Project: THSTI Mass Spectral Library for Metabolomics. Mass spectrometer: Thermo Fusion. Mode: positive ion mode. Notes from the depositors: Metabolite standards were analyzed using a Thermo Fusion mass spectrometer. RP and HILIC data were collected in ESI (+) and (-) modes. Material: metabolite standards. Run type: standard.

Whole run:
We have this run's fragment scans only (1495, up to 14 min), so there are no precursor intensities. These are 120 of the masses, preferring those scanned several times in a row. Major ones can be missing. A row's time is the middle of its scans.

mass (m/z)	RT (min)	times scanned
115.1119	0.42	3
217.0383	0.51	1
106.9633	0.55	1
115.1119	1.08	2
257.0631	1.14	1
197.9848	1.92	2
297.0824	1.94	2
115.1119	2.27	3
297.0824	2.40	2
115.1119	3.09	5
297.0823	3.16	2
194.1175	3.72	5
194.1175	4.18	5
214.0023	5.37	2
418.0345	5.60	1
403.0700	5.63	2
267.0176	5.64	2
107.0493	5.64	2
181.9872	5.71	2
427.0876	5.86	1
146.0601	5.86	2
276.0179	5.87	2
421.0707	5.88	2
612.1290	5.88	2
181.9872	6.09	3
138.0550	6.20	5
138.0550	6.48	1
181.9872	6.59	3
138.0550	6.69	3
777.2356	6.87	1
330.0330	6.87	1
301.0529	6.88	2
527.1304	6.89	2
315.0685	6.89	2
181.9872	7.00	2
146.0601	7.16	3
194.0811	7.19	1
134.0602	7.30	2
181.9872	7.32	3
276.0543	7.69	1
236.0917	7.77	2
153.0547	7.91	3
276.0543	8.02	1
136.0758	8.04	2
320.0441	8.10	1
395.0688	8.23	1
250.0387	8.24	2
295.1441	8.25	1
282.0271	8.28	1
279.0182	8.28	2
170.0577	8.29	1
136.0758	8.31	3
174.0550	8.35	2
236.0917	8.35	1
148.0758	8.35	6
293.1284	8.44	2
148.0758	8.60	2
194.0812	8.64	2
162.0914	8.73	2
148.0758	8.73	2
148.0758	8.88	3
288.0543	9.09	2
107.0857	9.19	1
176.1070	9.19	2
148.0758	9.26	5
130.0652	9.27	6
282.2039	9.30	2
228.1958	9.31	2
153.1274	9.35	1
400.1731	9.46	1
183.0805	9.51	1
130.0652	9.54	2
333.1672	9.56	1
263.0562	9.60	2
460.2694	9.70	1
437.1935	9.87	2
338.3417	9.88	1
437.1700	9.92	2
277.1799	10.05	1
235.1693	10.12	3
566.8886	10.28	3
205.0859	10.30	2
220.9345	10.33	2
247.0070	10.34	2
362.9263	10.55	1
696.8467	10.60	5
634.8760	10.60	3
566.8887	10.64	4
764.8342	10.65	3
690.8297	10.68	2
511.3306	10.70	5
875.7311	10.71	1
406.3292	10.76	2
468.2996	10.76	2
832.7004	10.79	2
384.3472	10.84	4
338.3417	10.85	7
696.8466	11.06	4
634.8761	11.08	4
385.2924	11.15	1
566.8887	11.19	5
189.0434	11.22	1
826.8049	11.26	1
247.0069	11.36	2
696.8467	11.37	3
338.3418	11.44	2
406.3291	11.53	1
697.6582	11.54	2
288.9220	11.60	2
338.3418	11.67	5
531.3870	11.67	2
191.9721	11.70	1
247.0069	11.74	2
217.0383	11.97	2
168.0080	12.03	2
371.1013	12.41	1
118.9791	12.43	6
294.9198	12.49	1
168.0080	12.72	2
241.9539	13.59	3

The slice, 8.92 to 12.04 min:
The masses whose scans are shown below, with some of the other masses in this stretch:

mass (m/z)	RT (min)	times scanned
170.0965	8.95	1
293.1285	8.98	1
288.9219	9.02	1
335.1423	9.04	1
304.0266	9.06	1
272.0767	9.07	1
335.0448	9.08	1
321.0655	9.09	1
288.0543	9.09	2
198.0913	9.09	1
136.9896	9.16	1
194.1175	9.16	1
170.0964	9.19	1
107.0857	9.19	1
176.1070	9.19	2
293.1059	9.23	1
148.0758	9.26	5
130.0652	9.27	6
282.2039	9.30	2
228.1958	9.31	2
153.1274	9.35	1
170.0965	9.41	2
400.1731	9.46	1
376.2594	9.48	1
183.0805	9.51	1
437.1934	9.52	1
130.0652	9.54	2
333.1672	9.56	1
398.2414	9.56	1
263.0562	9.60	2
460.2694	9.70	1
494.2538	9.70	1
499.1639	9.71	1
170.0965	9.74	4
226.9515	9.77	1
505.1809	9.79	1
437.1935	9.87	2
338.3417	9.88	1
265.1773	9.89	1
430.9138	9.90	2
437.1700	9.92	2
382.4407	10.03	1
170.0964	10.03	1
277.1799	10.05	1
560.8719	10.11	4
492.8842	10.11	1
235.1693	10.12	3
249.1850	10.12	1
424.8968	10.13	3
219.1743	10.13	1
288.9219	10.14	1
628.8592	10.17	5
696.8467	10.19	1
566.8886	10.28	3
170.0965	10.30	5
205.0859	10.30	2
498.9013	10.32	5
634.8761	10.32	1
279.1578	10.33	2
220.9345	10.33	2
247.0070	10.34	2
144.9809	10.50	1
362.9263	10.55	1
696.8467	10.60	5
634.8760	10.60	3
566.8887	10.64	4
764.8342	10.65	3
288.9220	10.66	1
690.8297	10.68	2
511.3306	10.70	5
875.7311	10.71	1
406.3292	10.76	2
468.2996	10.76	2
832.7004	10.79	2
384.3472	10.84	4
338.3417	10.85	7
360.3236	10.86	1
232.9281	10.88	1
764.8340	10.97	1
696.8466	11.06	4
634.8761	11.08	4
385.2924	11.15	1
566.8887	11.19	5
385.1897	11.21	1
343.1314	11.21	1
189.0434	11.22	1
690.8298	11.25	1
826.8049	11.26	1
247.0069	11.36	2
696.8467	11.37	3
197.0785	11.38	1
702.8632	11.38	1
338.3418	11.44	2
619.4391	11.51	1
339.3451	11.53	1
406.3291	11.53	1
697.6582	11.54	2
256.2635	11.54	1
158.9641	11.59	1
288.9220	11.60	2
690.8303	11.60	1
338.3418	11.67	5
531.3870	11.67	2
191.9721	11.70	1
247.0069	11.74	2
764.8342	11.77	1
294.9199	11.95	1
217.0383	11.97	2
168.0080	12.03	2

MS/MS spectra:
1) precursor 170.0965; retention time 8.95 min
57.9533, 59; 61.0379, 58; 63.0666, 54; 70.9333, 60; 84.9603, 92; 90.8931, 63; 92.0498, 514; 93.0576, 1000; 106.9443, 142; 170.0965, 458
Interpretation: Composition C12H12N+; not identified further.

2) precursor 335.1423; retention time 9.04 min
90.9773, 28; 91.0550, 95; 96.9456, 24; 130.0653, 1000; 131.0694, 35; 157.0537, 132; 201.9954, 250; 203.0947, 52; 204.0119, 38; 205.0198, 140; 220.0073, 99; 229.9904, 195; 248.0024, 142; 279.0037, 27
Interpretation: Low-mass fragments fit 130.0653 C9H8N+, 91.0550 C7H7+. Often a marker: 130.0653 (indole methylene); isomers are possible. Tentative formulas, best first: C17H23N2O3S+, score 0.25. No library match.

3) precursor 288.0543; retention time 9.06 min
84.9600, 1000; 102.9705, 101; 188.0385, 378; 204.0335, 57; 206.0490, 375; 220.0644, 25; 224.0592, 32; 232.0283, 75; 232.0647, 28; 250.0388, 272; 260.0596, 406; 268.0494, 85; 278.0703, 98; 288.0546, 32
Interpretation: Reads as calcium adduct ion (CaC13H14NO4+).

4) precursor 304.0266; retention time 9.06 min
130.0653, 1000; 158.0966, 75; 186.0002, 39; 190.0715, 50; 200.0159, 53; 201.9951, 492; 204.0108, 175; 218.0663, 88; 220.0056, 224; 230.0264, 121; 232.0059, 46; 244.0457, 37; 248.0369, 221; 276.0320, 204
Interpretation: Losses from the precursor: CO to 276.0320, C2H2O3 to 230.0264. Low-mass fragments fit 130.0653 C9H8N+. Often a marker: 130.0653 (indole methylene); isomers are possible. No formula scored well. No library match.

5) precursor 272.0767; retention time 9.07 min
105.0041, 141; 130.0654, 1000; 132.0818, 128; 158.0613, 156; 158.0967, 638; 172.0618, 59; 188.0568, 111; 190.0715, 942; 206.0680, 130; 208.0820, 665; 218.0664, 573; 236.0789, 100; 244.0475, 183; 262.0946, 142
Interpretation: Tentative formulas, best first: C11H14NO7+, score 0.81. The first would be C11H13NO7 as [M+H]+. Under C11H14NO7+: fragments: 218.0664 C8H12NO6+, 190.0715 C7H12NO5+, 188.0568 C7H10NO5+, 158.0613 C10H8NO+, 132.0818 C9H10N+, 130.0654 C9H8N+. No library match.

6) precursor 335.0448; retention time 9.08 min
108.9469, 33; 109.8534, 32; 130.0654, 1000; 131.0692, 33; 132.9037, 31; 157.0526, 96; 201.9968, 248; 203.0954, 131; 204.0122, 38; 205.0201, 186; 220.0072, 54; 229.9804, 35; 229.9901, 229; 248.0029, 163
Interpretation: Low-mass fragments fit 130.0654 C9H8N+. Often a marker: 130.0654 (indole methylene); isomers are possible. Tentative formulas, best first: C13H11N4O5S+, score 0.50. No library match.

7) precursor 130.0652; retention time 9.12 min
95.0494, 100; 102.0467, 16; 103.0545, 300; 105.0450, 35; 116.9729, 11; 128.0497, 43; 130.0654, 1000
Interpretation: Composition C9H8N+; not identified further.

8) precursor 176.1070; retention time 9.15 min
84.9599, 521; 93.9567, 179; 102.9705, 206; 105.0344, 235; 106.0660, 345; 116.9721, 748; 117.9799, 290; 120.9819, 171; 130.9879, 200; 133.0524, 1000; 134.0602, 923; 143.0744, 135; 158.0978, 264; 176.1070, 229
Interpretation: Losses from the precursor: H2O to 158.0978, C3H6 to 134.0602. Fragment formulas: 158.0978 C11H12N+, 134.0602 C8H8NO+, 106.0660 C7H8N+. Ion C11H14NO+, likely [M+H]+ of C11H13NO; structure open.

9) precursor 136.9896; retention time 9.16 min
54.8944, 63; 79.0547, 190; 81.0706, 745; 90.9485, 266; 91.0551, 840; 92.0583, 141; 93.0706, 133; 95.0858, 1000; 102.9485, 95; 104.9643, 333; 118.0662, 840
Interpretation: Losses from the precursor: CH4O to 104.9643, C2H6O to 90.9485. No formula scored well. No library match.

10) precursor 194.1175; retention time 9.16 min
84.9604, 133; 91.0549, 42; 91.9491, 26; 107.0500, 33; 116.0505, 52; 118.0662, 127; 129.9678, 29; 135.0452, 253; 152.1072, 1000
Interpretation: Peaks explained: 152.1072 C9H14NO+, 135.0452 C8H7O2+, 118.0662 C8H8N+, 116.0505 C8H6N+. Composition C11H16NO2+; not identified further.

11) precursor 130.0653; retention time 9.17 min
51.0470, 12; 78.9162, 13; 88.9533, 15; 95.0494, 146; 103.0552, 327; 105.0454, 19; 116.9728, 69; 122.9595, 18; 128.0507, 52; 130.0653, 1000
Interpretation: Composition C9H8N+; not identified further.

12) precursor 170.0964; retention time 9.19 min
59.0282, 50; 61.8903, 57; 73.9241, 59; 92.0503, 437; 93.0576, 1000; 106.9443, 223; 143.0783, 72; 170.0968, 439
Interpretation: Composition C12H12N+; not identified further. Class: Benzene and substituted derivatives.

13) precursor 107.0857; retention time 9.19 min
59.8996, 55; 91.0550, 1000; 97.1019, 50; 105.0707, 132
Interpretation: Composition C8H11+; not identified further.

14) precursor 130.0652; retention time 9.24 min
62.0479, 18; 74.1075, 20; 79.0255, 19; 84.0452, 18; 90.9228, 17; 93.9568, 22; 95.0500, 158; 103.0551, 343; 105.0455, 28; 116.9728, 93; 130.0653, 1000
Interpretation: Composition C9H8N+; not identified further.

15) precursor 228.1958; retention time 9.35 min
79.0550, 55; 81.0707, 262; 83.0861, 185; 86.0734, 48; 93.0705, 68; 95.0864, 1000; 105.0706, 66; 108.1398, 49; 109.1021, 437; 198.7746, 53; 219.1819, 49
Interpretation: Composition C13H26NO2+; not identified further.

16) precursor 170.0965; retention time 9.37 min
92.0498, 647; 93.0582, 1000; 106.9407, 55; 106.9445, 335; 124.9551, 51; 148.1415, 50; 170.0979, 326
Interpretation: Composition C12H12N+; not identified further.

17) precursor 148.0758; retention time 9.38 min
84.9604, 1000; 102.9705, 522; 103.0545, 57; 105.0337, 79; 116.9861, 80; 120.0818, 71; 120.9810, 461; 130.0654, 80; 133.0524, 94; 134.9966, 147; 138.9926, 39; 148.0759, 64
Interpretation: Assigned product ions: 130.0654 C9H8N+, 105.0337 C7H5O+. Composition C9H10NO+; not identified further. Much of the strong signal is not assigned to this ion.

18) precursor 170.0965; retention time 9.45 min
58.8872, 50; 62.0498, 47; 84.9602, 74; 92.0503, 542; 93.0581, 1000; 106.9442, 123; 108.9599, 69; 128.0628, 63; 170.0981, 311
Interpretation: Composition C12H12N+; not identified further.

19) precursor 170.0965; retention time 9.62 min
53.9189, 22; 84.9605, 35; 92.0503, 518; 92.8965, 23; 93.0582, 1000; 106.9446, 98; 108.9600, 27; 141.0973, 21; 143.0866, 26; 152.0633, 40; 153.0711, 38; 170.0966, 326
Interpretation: Composition C12H12N+; not identified further.

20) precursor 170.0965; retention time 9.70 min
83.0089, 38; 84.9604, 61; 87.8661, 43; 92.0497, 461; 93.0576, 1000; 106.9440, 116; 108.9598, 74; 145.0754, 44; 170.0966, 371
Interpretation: Composition C12H12N+; not identified further.

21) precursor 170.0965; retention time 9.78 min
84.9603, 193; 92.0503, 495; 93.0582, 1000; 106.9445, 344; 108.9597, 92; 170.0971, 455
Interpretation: Composition C12H12N+; not identified further. Class: Benzene and substituted derivatives.

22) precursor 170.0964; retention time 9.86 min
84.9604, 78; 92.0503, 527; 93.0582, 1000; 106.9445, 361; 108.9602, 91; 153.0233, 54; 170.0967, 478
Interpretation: Composition C12H12N+; not identified further. Class: Benzene and substituted derivatives.

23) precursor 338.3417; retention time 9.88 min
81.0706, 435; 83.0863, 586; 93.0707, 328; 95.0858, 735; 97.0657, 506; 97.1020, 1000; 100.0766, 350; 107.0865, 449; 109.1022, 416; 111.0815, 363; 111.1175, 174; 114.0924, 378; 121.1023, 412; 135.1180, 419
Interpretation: Peaks explained: 97.1020 C7H13+, 95.0858 C7H11+. Ion C22H44NO+, likely [M+H]+ of C22H43NO; structure open.

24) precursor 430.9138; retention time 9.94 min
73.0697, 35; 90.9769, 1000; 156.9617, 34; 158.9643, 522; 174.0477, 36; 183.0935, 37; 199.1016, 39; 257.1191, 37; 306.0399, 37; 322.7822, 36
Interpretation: Likely salt cluster ion.

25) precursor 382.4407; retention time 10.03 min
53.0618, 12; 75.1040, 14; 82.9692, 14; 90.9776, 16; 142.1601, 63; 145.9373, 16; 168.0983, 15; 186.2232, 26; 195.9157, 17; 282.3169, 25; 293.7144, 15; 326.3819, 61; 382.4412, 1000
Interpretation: Composition C26H56N+; not identified further. This scan alone may not settle the call.

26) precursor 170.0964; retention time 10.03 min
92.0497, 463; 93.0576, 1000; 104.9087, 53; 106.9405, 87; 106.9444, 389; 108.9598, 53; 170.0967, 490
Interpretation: Composition C12H12N+; not identified further. Class: Benzene and substituted derivatives.

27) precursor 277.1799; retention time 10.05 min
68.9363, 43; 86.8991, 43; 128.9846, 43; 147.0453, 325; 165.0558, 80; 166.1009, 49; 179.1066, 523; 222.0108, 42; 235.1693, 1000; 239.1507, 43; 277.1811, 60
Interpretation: Fragment formulas: 235.1693 C15H23O2+, 179.1066 C11H15O2+, 165.0558 C9H9O3+, 147.0453 C9H7O2+. Composition C17H25O3+; not identified further.
Candidates for C17H24O3 [M+H]+, with the chance of each:
- C=C(C)COc1cc(C)c(OC(C)=O)c(C(C)(C)C)c1: 0.11
- other: 0.89

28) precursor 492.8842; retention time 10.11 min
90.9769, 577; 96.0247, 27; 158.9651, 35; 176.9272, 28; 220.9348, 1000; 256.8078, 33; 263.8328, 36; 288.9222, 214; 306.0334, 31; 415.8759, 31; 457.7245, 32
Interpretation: Likely inorganic or metal-containing ion.

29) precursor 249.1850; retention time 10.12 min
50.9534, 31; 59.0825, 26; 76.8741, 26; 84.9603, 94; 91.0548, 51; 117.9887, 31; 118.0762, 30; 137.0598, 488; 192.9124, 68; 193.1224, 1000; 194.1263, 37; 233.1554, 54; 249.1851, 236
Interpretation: Losses from the precursor: C4H8 to 193.1224. Peaks explained: 193.1224 C12H17O2+, 137.0598 C8H9O2+. [M+H]+ of C16H24O2, probably 3',5'-Bis(tert-butyl)-4'-hydroxyacetophenone, CC(=O)c1cc(C(C)(C)C)c(O)c(C(C)(C)C)c1.
Candidates for C16H24O2 [M+H]+, with the chance of each:
- 3',5'-Bis(tert-butyl)-4'-hydroxyacetophenone, CC(=O)c1cc(C(C)(C)C)c(O)c(C(C)(C)C)c1: 0.83
- 1-(3,5-dibutyl-4-hydroxyphenyl)ethanone, CCCCc1cc(C(C)=O)cc(CCCC)c1O: 0.04
- other: 0.13

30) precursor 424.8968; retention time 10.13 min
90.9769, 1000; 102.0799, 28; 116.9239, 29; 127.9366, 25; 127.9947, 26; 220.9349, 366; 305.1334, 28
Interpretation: Likely inorganic or metal-containing ion.

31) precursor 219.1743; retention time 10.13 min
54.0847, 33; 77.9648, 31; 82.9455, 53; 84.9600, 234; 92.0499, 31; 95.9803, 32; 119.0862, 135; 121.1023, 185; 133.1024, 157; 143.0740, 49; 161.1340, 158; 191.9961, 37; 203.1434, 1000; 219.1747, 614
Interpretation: Composition C15H23O+; not identified further. This scan alone may not settle the call.

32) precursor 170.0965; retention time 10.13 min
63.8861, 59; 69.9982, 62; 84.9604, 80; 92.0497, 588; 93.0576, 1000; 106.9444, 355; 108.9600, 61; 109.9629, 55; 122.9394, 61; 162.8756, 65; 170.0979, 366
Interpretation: Composition C12H12N+; not identified further.

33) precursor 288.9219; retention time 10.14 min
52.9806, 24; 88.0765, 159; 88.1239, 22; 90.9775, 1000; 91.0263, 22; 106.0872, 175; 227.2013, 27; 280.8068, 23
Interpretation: Likely inorganic or metal-containing ion.

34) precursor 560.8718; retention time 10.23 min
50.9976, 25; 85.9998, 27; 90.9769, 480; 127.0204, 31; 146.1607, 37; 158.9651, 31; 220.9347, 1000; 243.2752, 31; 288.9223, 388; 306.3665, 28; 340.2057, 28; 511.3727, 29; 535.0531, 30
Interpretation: Likely inorganic or metal-containing ion.

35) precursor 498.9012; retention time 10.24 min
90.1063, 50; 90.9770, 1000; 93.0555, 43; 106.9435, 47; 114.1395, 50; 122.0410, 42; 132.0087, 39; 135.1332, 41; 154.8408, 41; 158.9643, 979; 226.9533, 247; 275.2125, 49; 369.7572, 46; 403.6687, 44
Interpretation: Likely salt cluster ion.

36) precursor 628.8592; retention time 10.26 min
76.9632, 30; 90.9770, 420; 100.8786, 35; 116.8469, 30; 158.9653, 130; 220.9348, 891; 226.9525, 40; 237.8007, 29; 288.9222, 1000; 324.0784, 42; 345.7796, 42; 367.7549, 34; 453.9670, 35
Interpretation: Likely inorganic or metal-containing ion.

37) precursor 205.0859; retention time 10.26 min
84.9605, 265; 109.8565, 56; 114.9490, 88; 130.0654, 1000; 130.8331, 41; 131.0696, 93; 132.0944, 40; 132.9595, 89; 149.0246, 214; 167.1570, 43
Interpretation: Losses from the precursor: C4H8 to 149.0246. Composition C12H13O3+; not identified further. This scan alone may not settle the call. Much of the strong signal is not assigned to this ion.

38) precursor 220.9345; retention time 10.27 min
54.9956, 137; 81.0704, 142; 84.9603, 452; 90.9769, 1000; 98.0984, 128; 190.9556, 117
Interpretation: Likely inorganic or metal-containing ion.

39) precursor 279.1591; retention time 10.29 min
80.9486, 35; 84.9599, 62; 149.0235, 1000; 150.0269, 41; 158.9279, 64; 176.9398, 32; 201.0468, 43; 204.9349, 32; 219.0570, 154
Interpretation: Ion C16H23O4+, likely [M+H]+ of C16H22O4; structure open.

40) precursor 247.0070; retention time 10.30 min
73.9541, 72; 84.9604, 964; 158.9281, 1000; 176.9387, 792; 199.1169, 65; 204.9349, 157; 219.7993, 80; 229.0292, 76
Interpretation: Likely inorganic or metal-containing ion.

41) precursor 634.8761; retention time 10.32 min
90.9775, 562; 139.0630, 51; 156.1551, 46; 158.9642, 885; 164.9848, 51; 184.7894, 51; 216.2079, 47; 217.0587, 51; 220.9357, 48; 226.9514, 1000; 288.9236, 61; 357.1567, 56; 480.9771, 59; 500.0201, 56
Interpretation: Likely salt cluster ion.

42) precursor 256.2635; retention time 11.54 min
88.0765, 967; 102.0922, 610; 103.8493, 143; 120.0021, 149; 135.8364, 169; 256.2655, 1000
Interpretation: Fragments: 102.0922 C5H12NO+, 88.0765 C4H10NO+. Ion C16H34NO+, likely [M+H]+ of C16H33NO; structure open.
Candidates for C16H33NO [M+H]+, with the chance of each:
- 4-Dodecylmorpholine, CCCCCCCCCCCCN1CCOCC1: 0.42
- Palmitamide, CCCCCCCCCCCCCCCC(N)=O: 0.11
- other: 0.47

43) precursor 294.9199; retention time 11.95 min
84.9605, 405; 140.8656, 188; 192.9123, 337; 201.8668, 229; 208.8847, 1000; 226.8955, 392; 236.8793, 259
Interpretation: Likely inorganic or metal-containing ion.

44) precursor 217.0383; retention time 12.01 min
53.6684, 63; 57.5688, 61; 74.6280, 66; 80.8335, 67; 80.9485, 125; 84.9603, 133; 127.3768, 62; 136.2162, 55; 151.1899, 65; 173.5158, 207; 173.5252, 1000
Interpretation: Likely inorganic or metal-containing ion. This scan alone may not settle the call.

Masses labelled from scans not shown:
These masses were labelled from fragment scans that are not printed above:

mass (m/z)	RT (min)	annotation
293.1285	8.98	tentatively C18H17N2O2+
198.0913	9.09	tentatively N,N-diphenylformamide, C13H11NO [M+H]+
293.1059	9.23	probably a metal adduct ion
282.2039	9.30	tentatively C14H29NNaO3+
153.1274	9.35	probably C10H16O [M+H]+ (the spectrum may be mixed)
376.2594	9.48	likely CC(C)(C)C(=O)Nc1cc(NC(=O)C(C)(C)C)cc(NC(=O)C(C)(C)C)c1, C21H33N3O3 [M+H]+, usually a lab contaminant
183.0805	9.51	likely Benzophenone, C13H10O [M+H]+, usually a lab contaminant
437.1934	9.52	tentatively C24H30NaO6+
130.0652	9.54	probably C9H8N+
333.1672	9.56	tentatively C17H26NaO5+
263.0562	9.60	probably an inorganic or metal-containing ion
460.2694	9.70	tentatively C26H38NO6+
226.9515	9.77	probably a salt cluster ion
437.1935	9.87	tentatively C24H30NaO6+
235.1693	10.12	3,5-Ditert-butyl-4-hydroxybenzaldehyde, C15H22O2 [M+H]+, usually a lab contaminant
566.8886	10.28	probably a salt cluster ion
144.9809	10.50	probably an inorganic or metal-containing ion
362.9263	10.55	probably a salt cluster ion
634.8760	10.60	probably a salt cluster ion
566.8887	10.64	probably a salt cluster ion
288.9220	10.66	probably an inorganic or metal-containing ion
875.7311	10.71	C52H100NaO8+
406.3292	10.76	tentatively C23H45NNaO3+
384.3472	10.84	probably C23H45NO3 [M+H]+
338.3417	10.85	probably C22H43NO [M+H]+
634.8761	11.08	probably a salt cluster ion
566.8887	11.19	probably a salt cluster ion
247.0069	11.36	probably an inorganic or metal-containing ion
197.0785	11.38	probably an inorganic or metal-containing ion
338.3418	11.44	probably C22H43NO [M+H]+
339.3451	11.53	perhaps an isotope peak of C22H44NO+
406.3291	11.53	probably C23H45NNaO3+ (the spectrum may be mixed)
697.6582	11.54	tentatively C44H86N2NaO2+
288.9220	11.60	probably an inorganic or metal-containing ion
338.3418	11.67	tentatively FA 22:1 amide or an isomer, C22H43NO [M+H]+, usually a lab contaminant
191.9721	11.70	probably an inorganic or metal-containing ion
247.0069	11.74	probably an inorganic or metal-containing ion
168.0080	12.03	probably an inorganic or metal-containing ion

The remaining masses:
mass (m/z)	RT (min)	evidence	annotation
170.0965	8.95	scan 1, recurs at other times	C12H12N+ (perhaps background, or a peak's tail)
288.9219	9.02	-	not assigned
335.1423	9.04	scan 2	not assigned
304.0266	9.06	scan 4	not assigned
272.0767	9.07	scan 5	not assigned
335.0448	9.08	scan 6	not assigned
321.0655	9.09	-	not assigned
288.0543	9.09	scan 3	probably a calcium adduct ion
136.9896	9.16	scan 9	not assigned
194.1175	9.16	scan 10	C11H16NO2+
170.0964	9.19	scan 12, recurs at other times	C12H12N+ (perhaps background, or a peak's tail)
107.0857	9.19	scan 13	C8H11+
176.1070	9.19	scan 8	probably C11H13NO [M+H]+
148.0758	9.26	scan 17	probably C9H10NO+ (the spectrum may be mixed)
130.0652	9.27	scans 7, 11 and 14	C9H8N+
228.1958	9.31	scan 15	C13H26NO2+
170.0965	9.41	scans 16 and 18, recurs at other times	C12H12N+ (perhaps background, or a peak's tail)
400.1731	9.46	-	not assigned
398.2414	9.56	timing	probably [M+Na]+ of the molecule that gives 376.2594 (C21H33N3O3), usually a lab contaminant
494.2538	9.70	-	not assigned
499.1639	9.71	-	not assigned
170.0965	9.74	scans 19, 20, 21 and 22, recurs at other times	C12H12N+ (perhaps background, or a peak's tail)
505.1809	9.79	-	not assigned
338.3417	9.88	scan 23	probably C22H43NO [M+H]+
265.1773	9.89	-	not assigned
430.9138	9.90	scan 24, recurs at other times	probably a salt cluster ion (perhaps background, or a peak's tail)
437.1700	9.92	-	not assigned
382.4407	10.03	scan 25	probably C26H56N+
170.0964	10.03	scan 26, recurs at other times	C12H12N+ (perhaps background, or a peak's tail)
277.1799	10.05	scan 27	C17H25O3+
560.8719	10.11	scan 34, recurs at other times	probably an inorganic or metal-containing ion (perhaps background, or a peak's tail)
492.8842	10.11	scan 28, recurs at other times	probably an inorganic or metal-containing ion (perhaps background, or a peak's tail)
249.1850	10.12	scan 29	likely 3',5'-Bis(tert-butyl)-4'-hydroxyacetophenone, C16H24O2 [M+H]+, usually a lab contaminant
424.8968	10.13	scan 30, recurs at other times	probably an inorganic or metal-containing ion (perhaps background, or a peak's tail)
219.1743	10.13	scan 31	probably C15H23O+
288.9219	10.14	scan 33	probably an inorganic or metal-containing ion
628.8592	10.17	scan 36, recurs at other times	probably an inorganic or metal-containing ion (perhaps background, or a peak's tail)
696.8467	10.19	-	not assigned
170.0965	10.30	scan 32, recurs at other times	C12H12N+ (perhaps background, or a peak's tail)
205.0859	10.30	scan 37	probably C12H13O3+ (the spectrum may be mixed)
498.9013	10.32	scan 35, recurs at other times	probably a salt cluster ion (perhaps background, or a peak's tail)
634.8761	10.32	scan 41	probably a salt cluster ion
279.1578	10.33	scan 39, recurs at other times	probably C16H22O4 [M+H]+ (perhaps background, or a peak's tail)
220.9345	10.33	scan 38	probably an inorganic or metal-containing ion
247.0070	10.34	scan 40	probably an inorganic or metal-containing ion
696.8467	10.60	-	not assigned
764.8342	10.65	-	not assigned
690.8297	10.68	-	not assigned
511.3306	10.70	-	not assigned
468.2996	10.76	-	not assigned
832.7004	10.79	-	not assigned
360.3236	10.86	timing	probably [M+Na]+ of the molecule that gives 338.3417 (C22H43NO)
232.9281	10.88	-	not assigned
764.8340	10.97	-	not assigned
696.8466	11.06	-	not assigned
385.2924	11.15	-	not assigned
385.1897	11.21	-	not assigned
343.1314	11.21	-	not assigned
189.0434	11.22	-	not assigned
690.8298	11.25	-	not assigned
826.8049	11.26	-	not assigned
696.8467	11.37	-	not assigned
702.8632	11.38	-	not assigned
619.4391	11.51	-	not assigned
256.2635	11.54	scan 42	probably C16H33NO [M+H]+
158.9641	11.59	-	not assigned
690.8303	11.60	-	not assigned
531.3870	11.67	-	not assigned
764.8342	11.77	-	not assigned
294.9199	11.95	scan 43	probably an inorganic or metal-containing ion
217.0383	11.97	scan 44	probably an inorganic or metal-containing ion

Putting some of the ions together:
- At 9.48 min, 2 masses probably come from one molecule, likely CC(C)(C)C(=O)Nc1cc(NC(=O)C(C)(C)C)cc(NC(=O)C(C)(C)C)c1 (C21H33N3O3), usually a lab contaminant: 376.2594 [M+H]+ and 398.2414 [M+Na]+.
- At 10.85 min, 2 masses probably come from one molecule, C22H43NO: 338.3417 [M+H]+ and 360.3236 [M+Na]+.